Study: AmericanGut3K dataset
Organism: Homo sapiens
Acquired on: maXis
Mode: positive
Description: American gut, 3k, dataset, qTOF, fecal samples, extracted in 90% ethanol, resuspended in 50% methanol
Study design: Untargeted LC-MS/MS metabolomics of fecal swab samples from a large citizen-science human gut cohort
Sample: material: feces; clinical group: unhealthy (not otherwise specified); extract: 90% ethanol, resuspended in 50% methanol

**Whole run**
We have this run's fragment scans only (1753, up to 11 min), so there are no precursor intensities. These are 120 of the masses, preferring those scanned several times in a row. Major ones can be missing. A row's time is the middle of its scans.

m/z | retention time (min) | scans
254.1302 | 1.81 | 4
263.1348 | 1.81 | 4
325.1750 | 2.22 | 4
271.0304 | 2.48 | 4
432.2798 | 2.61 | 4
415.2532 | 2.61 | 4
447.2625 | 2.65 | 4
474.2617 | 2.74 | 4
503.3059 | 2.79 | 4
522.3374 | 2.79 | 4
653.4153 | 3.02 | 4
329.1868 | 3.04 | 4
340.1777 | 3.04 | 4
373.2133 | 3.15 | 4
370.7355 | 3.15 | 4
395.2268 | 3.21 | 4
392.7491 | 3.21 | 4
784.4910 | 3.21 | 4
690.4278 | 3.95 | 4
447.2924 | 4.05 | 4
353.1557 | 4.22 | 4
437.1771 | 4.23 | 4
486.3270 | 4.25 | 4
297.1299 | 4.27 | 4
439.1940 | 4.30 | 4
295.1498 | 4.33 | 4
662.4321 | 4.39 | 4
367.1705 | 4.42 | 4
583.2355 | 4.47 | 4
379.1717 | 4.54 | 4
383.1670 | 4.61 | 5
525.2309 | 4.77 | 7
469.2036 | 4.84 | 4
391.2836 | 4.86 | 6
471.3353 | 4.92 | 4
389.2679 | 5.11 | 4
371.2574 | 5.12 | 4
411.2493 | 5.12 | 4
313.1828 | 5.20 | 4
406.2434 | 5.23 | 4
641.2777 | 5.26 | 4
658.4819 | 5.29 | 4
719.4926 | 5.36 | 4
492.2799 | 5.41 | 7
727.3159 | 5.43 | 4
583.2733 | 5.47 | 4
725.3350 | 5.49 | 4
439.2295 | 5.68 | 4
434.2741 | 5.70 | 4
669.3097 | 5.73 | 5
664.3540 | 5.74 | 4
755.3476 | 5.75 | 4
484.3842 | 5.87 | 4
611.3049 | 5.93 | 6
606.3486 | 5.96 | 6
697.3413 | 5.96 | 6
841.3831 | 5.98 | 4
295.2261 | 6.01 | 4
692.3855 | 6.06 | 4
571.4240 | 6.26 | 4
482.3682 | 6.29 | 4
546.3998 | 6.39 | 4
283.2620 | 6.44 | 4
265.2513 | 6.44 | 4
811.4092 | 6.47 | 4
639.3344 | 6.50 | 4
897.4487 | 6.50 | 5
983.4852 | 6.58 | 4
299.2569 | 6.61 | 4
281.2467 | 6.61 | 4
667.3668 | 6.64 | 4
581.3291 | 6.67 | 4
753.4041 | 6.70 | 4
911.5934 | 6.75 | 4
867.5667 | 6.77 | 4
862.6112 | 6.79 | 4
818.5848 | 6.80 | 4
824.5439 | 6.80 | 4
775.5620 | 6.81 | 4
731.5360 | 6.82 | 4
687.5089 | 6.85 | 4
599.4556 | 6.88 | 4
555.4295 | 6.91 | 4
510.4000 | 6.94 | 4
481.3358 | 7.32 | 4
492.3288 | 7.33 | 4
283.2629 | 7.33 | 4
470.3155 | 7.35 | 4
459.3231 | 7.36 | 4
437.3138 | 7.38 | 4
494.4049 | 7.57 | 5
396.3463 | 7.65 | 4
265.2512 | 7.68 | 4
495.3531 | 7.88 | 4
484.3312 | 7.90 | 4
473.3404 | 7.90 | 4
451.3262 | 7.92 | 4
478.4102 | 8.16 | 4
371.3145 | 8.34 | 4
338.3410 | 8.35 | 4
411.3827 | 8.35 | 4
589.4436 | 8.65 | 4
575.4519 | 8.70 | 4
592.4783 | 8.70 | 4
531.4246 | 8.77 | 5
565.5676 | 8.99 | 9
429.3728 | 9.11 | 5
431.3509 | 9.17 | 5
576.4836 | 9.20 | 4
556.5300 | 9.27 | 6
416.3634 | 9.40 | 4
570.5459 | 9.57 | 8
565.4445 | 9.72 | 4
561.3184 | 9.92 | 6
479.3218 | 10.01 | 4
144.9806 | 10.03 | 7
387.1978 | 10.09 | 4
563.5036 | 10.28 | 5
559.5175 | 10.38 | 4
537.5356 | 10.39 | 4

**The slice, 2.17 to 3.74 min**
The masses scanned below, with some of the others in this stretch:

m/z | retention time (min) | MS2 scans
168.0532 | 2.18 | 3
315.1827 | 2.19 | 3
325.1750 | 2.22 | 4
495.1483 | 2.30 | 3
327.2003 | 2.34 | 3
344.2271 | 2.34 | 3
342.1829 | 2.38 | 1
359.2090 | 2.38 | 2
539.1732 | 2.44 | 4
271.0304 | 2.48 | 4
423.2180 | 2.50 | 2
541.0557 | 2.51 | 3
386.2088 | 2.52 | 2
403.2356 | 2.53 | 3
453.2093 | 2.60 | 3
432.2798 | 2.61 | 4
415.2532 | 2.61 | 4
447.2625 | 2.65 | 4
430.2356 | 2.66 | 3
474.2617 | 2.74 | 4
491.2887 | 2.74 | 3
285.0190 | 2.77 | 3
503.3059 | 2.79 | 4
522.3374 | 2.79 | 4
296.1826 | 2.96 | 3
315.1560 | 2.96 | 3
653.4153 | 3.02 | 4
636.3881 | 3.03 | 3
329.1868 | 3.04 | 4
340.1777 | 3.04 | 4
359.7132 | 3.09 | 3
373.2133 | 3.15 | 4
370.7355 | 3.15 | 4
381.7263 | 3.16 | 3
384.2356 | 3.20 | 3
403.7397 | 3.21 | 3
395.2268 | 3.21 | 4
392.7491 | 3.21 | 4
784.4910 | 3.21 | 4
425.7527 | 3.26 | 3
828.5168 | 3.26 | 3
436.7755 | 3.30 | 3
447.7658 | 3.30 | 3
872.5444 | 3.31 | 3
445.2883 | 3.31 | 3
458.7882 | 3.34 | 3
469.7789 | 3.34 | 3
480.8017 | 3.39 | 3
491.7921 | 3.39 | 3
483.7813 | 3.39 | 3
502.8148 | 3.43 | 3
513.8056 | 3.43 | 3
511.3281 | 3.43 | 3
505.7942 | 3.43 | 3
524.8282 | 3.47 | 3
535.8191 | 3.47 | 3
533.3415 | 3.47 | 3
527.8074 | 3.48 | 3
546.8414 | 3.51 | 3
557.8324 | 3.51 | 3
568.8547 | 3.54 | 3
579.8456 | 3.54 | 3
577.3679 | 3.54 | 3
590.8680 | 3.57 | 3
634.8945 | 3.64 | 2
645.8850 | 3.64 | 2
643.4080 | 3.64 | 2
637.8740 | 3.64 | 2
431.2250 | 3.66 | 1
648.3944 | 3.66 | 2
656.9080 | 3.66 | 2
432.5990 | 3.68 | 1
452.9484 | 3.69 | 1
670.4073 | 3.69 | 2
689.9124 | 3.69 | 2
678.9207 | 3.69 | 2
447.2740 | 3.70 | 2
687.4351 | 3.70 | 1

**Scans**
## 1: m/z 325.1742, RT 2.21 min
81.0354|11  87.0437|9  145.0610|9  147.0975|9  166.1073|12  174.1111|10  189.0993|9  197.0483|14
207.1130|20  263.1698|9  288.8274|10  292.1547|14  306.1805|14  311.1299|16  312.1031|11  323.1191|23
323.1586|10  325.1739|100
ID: Tentative composition C16H25N2O5+. This scan alone may not settle the call.

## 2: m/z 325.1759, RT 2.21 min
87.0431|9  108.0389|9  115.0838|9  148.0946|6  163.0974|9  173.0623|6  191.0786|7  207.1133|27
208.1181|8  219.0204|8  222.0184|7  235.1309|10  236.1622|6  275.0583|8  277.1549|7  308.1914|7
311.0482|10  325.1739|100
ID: Tentative composition C16H25N2O5+. This scan alone may not settle the call.

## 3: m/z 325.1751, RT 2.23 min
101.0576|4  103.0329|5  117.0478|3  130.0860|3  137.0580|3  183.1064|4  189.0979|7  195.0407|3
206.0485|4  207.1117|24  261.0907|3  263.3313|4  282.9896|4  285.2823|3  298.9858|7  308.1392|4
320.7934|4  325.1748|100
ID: Tentative composition C16H25N2O5+. This scan alone may not settle the call.

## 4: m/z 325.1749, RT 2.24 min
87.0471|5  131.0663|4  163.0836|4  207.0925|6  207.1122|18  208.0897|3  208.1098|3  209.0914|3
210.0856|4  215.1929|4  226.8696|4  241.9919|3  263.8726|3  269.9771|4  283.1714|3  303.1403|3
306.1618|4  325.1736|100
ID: Tentative composition C16H25N2O5+. This scan alone may not settle the call.

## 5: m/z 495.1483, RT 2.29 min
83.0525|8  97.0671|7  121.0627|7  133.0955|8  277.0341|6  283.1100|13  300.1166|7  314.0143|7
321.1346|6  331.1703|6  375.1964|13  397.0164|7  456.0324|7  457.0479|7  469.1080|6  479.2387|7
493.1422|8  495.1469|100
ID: Tentative composition C19H28KN4O9+. This ion alone may not settle the call.

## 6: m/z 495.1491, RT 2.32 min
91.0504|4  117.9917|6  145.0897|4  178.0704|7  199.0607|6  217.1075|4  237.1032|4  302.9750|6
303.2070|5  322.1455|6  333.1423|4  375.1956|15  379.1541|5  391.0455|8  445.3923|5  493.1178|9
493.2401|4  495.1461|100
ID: Tentative composition C19H28KN4O9+. This ion alone may not settle the call.

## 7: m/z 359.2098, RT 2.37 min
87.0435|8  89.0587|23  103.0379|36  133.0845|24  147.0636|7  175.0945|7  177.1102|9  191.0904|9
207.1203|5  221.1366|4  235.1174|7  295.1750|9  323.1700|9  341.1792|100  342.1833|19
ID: Likely magnesium adduct ion: MgC17H35O4S+. (p = 0.81)

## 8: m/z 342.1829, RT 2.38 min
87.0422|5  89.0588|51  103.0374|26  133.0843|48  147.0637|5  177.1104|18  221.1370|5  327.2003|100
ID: Likely magnesium adduct ion: MgC18H28N3S+. (p = 0.64)

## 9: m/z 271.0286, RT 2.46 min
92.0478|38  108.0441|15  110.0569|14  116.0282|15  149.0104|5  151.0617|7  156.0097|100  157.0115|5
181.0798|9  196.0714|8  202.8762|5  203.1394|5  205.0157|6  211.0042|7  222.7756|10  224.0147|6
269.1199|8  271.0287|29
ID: Formula candidates: C11H12ClN2O2S+, score 0.17. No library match.

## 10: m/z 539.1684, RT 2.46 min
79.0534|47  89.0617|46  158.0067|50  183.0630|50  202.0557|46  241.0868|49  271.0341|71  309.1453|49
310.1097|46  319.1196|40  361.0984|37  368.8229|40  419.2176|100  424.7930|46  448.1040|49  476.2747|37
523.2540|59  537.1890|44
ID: Fragments with one fitting formula: 79.0534 C6H7+. Formula: undetermined. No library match.

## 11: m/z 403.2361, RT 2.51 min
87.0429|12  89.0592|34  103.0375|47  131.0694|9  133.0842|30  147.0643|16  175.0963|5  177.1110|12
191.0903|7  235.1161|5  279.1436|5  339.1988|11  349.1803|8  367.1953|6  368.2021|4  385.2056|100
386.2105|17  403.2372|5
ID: Likely magnesium adduct ion: MgC14H36N4O6Na+. (p = 0.73)

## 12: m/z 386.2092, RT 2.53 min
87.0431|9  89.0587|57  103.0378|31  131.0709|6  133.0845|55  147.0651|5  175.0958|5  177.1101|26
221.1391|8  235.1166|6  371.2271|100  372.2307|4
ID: Likely magnesium adduct ion: MgC13H34N2O9+. (p = 0.74)

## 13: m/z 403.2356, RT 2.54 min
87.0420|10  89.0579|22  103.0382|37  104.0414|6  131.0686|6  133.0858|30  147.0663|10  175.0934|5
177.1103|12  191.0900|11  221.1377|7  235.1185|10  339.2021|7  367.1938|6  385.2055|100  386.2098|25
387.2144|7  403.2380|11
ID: Likely magnesium adduct ion: MgC14H36N4O6Na+. (p = 0.73)

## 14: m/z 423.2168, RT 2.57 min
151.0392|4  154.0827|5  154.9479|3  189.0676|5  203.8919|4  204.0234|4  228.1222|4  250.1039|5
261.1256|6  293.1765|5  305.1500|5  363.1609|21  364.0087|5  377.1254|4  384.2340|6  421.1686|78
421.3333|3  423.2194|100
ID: Tentative composition C26H32ClN2O+. This scan alone may not settle the call.

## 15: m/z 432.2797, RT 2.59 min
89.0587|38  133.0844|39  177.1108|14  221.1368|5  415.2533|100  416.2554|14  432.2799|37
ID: Ion formula C18H42NO10+; adduct and structure open.

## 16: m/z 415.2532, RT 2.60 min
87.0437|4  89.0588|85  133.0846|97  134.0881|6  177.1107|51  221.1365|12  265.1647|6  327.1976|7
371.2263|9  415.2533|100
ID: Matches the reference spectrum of Nonaethylene glycol. Formula C18H38O10, ion [M+H]+, structure OCCOCCOCCOCCOCCOCCOCCOCCOCCO.
Fragment ions: m/z 415.2533 precursor; m/z 371.2263 C16H35O9+ loss of C2H4O; m/z 327.1976 C14H31O8+ loss of C4H8O2; m/z 221.1365 C10H21O5+; m/z 89.0588 C4H9O2+; m/z 87.0437 C4H7O2+

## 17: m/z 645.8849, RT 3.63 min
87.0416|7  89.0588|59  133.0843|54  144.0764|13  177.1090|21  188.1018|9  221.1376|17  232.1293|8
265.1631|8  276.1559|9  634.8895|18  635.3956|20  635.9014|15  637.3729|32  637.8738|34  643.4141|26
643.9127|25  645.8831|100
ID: Fragments with one fitting formula: 89.0588 C4H9O2+. Formula: undetermined. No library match.

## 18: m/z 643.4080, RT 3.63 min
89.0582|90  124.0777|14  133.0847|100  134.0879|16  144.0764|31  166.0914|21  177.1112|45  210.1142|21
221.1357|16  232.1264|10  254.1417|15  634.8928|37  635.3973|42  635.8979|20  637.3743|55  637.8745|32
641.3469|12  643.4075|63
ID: Fragments with one fitting formula: 89.0582 C4H9O2+. Formula: undetermined. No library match.

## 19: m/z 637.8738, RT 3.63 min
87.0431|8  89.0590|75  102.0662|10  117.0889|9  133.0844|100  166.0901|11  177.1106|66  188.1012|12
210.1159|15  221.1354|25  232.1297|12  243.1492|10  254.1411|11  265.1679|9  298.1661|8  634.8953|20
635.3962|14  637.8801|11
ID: Fragments with one fitting formula: 89.0590 C4H9O2+, 87.0431 C4H7O2+. Formula: undetermined. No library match.

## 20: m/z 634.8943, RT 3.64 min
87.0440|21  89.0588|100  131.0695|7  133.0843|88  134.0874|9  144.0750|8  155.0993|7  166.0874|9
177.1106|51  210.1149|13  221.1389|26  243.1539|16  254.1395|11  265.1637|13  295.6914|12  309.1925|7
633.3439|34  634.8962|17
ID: Fragments with one fitting formula: 144.0750 C5H10N3O2+, 131.0695 C6H11O3+, 89.0588 C4H9O2+, 87.0440 C4H7O2+. Formula: undetermined. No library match.

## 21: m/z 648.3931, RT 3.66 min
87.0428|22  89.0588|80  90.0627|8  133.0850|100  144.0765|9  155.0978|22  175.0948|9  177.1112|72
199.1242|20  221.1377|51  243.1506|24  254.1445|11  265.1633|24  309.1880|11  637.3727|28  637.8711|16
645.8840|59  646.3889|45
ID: Tentative composition C32H58NO12+. This scan alone may not settle the call. (p = 0.83).
Fragment ions: m/z 309.1880 C14H29O7+; m/z 265.1633 C12H25O6+; m/z 221.1377 C10H21O5+; m/z 175.0948 C8H15O4+; m/z 89.0588 C4H9O2+; m/z 87.0428 C4H7O2+

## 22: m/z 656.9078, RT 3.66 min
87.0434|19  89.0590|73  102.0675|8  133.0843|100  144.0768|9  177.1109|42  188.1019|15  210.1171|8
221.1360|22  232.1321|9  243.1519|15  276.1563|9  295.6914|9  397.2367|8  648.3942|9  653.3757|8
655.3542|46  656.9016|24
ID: Fragments with one fitting formula: 89.0590 C4H9O2+, 87.0434 C4H7O2+. Formula: undetermined. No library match.

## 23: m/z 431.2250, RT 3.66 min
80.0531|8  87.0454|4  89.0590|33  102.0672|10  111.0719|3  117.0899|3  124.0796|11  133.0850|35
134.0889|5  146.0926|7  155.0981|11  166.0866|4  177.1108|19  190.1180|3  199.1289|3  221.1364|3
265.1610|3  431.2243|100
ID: Ion C19H36NaO9+, likely [M+Na]+ of C19H36O9; structure open. This ion alone may not settle the call. (p = 0.86).
Fragment ions: m/z 265.1610 C12H25O6+; m/z 221.1364 C10H21O5+; m/z 199.1289 C9H20NaO3+; m/z 117.0899 C6H13O2+; m/z 89.0590 C4H9O2+

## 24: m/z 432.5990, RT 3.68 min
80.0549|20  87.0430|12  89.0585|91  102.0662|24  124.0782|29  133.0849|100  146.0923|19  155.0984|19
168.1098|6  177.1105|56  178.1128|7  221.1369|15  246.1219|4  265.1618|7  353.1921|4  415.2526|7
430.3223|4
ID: Fragments with one fitting formula: 89.0585 C4H9O2+, 87.0430 C4H7O2+. Formula: undetermined. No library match.

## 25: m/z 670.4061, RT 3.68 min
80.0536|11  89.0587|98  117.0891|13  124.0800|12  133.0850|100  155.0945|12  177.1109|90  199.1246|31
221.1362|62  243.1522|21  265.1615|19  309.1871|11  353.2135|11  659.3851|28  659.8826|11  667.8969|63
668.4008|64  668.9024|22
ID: Fragments with one fitting formula: 89.0587 C4H9O2+. Formula: undetermined. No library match.

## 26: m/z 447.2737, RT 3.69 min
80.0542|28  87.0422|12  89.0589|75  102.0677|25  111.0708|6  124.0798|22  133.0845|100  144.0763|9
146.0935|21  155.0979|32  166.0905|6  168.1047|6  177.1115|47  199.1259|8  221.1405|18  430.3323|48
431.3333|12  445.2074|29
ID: Tentative composition C26H39O6+. This scan alone may not settle the call. (p = 0.80)

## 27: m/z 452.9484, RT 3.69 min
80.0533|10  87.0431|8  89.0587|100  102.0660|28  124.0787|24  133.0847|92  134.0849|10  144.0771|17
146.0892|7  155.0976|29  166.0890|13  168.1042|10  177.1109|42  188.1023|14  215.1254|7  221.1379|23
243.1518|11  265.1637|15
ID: Fragments with one fitting formula: 89.0587 C4H9O2+, 87.0431 C4H7O2+. Formula candidates: C12H17BrCl2KN4O3+, score 0.32. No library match.

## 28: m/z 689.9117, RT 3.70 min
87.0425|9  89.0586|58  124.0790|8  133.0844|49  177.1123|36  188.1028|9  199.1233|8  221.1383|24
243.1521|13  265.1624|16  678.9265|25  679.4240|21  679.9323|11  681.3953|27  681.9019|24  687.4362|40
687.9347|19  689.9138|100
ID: Fragments with one fitting formula: 89.0586 C4H9O2+, 87.0425 C4H7O2+. Formula: undetermined. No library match.

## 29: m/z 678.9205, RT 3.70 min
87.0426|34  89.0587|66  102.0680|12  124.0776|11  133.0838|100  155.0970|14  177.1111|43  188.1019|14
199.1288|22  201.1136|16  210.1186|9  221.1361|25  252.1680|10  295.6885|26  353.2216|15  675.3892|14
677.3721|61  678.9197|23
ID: Fragments with one fitting formula: 89.0587 C4H9O2+, 87.0426 C4H7O2+. Formula: undetermined. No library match.

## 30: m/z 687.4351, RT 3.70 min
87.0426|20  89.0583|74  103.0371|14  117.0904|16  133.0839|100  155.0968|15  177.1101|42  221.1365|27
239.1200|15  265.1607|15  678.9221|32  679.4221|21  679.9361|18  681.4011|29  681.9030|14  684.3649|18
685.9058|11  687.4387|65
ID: Fragments with one fitting formula: 117.0904 C6H13O2+, 103.0371 C4H7O3+, 89.0583 C4H9O2+, 87.0426 C4H7O2+. Formula: undetermined. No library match.

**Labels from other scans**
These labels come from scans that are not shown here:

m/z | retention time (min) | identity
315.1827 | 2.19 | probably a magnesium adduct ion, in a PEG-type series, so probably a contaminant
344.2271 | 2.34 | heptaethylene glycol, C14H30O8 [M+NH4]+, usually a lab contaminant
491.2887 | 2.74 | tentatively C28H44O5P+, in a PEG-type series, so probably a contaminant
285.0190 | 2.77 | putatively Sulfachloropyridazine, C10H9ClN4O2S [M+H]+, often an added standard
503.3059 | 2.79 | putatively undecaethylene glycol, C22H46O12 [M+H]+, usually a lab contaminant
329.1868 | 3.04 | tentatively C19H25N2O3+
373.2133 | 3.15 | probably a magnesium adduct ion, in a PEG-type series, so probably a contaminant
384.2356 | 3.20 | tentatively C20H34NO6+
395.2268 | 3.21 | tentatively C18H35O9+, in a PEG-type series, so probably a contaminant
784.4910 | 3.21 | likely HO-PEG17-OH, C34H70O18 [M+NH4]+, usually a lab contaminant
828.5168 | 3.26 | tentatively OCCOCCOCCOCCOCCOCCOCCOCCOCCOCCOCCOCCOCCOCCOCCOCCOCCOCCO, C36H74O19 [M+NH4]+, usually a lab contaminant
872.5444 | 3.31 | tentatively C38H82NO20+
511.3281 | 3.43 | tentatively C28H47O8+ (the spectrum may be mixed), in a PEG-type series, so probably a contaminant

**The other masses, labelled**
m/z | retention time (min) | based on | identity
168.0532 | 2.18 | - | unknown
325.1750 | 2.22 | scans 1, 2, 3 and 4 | tentatively C16H25N2O5+
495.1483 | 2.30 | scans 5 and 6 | tentatively C19H28KN4O9+
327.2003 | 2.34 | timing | probably [M+H]+ of the molecule that gives 344.2271 (heptaethylene glycol), usually a lab contaminant
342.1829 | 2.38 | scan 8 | probably a magnesium adduct ion, in a PEG-type series, so probably a contaminant
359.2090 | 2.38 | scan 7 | probably a magnesium adduct ion, in a PEG-type series, so probably a contaminant
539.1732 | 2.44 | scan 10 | unknown
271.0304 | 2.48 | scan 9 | unknown
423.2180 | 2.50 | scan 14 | tentatively C26H32ClN2O+
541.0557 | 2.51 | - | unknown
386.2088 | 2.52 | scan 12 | probably a magnesium adduct ion, in a PEG-type series, so probably a contaminant
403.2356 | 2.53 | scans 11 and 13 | probably a magnesium adduct ion, in a PEG-type series, so probably a contaminant
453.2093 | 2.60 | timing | probably [M+K]+ of the molecule that gives 415.2532 (putatively Nonaethylene glycol), usually a lab contaminant
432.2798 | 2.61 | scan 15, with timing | probably [M+NH4]+ of the molecule that gives 415.2532 (putatively Nonaethylene glycol), usually a lab contaminant
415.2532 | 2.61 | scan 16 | putatively Nonaethylene glycol, C18H38O10 [M+H]+, usually a lab contaminant
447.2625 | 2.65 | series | probably an ethoxylated polymer, one of a series with steps of C2H4O
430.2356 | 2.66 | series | probably an ethoxylated polymer, one of a series with steps of C2H4O
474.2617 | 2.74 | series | probably an ethoxylated polymer, one of a series with steps of C2H4O
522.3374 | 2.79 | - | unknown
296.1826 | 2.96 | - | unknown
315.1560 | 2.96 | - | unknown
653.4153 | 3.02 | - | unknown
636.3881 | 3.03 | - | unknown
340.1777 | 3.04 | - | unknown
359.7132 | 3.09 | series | probably an ethoxylated polymer, one of a series with steps of C2H4O
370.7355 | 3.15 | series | probably an ethoxylated polymer, one of a series with steps of C2H4O
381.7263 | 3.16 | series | probably an ethoxylated polymer, one of a series with steps of C2H4O
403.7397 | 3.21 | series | probably an ethoxylated polymer, one of a series with steps of C2H4O
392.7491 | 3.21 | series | probably an ethoxylated polymer, one of a series with steps of C2H4O
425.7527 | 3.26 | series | probably an ethoxylated polymer, one of a series with steps of C2H4O
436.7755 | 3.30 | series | probably an ethoxylated polymer, one of a series with steps of C2H4O
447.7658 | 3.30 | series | probably an ethoxylated polymer, one of a series with steps of C2H4O
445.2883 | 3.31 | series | probably an ethoxylated polymer, one of a series with steps of C2H4O
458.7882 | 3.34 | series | probably an ethoxylated polymer, one of a series with steps of C2H4O
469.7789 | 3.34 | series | probably an ethoxylated polymer, one of a series with steps of C2H4O
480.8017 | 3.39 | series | probably an ethoxylated polymer, one of a series with steps of C2H4O
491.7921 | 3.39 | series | probably an ethoxylated polymer, one of a series with steps of C2H4O
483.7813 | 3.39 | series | probably an ethoxylated polymer, one of a series with steps of C2H4O
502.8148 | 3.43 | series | probably an ethoxylated polymer, one of a series with steps of C2H4O
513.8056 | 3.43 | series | probably an ethoxylated polymer, one of a series with steps of C2H4O
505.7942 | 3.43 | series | probably an ethoxylated polymer, one of a series with steps of C2H4O
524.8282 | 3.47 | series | probably an ethoxylated polymer, one of a series with steps of C2H4O
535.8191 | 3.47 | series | probably an ethoxylated polymer, one of a series with steps of C2H4O
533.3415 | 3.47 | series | probably an ethoxylated polymer, one of a series with steps of C2H4O
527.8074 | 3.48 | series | probably an ethoxylated polymer, one of a series with steps of C2H4O
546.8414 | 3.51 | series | probably an ethoxylated polymer, one of a series with steps of C2H4O
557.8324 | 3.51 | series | probably an ethoxylated polymer, one of a series with steps of C2H4O
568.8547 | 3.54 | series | probably an ethoxylated polymer, one of a series with steps of C2H4O
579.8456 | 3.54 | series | probably an ethoxylated polymer, one of a series with steps of C2H4O
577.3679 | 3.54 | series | probably an ethoxylated polymer, one of a series with steps of C2H4O
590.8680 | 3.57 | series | probably an ethoxylated polymer, one of a series with steps of C2H4O
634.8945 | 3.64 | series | probably an ethoxylated polymer, one of a series with steps of C2H4O
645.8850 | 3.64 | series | probably an ethoxylated polymer, one of a series with steps of C2H4O
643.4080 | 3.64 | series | probably an ethoxylated polymer, one of a series with steps of C2H4O
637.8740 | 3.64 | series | probably an ethoxylated polymer, one of a series with steps of C2H4O
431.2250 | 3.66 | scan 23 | probably C19H36O9 [M+Na]+
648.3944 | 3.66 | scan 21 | tentatively C32H58NO12+, in a PEG-type series, so probably a contaminant
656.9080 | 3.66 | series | probably an ethoxylated polymer, one of a series with steps of C2H4O
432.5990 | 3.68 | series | probably an ethoxylated polymer, one of a series with steps of C2H4O
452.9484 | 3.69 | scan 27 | unknown
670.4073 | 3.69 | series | probably an ethoxylated polymer, one of a series with steps of C2H4O
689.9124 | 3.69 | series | probably an ethoxylated polymer, one of a series with steps of C2H4O
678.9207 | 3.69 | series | probably an ethoxylated polymer, one of a series with steps of C2H4O
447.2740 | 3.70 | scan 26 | tentatively C26H39O6+, in a PEG-type series, so probably a contaminant
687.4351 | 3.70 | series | probably an ethoxylated polymer, one of a series with steps of C2H4O

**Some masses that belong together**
- At 2.34 min, 2 masses probably come from one molecule, heptaethylene glycol (C14H30O8), usually a lab contaminant: 344.2271 [M+NH4]+ and 327.2003 [M+H]+.
- At 2.61 min, 3 masses probably come from one molecule, putatively Nonaethylene glycol (C18H38O10), usually a lab contaminant: 415.2532 [M+H]+, 432.2798 [M+NH4]+ and 453.2093 [M+K]+.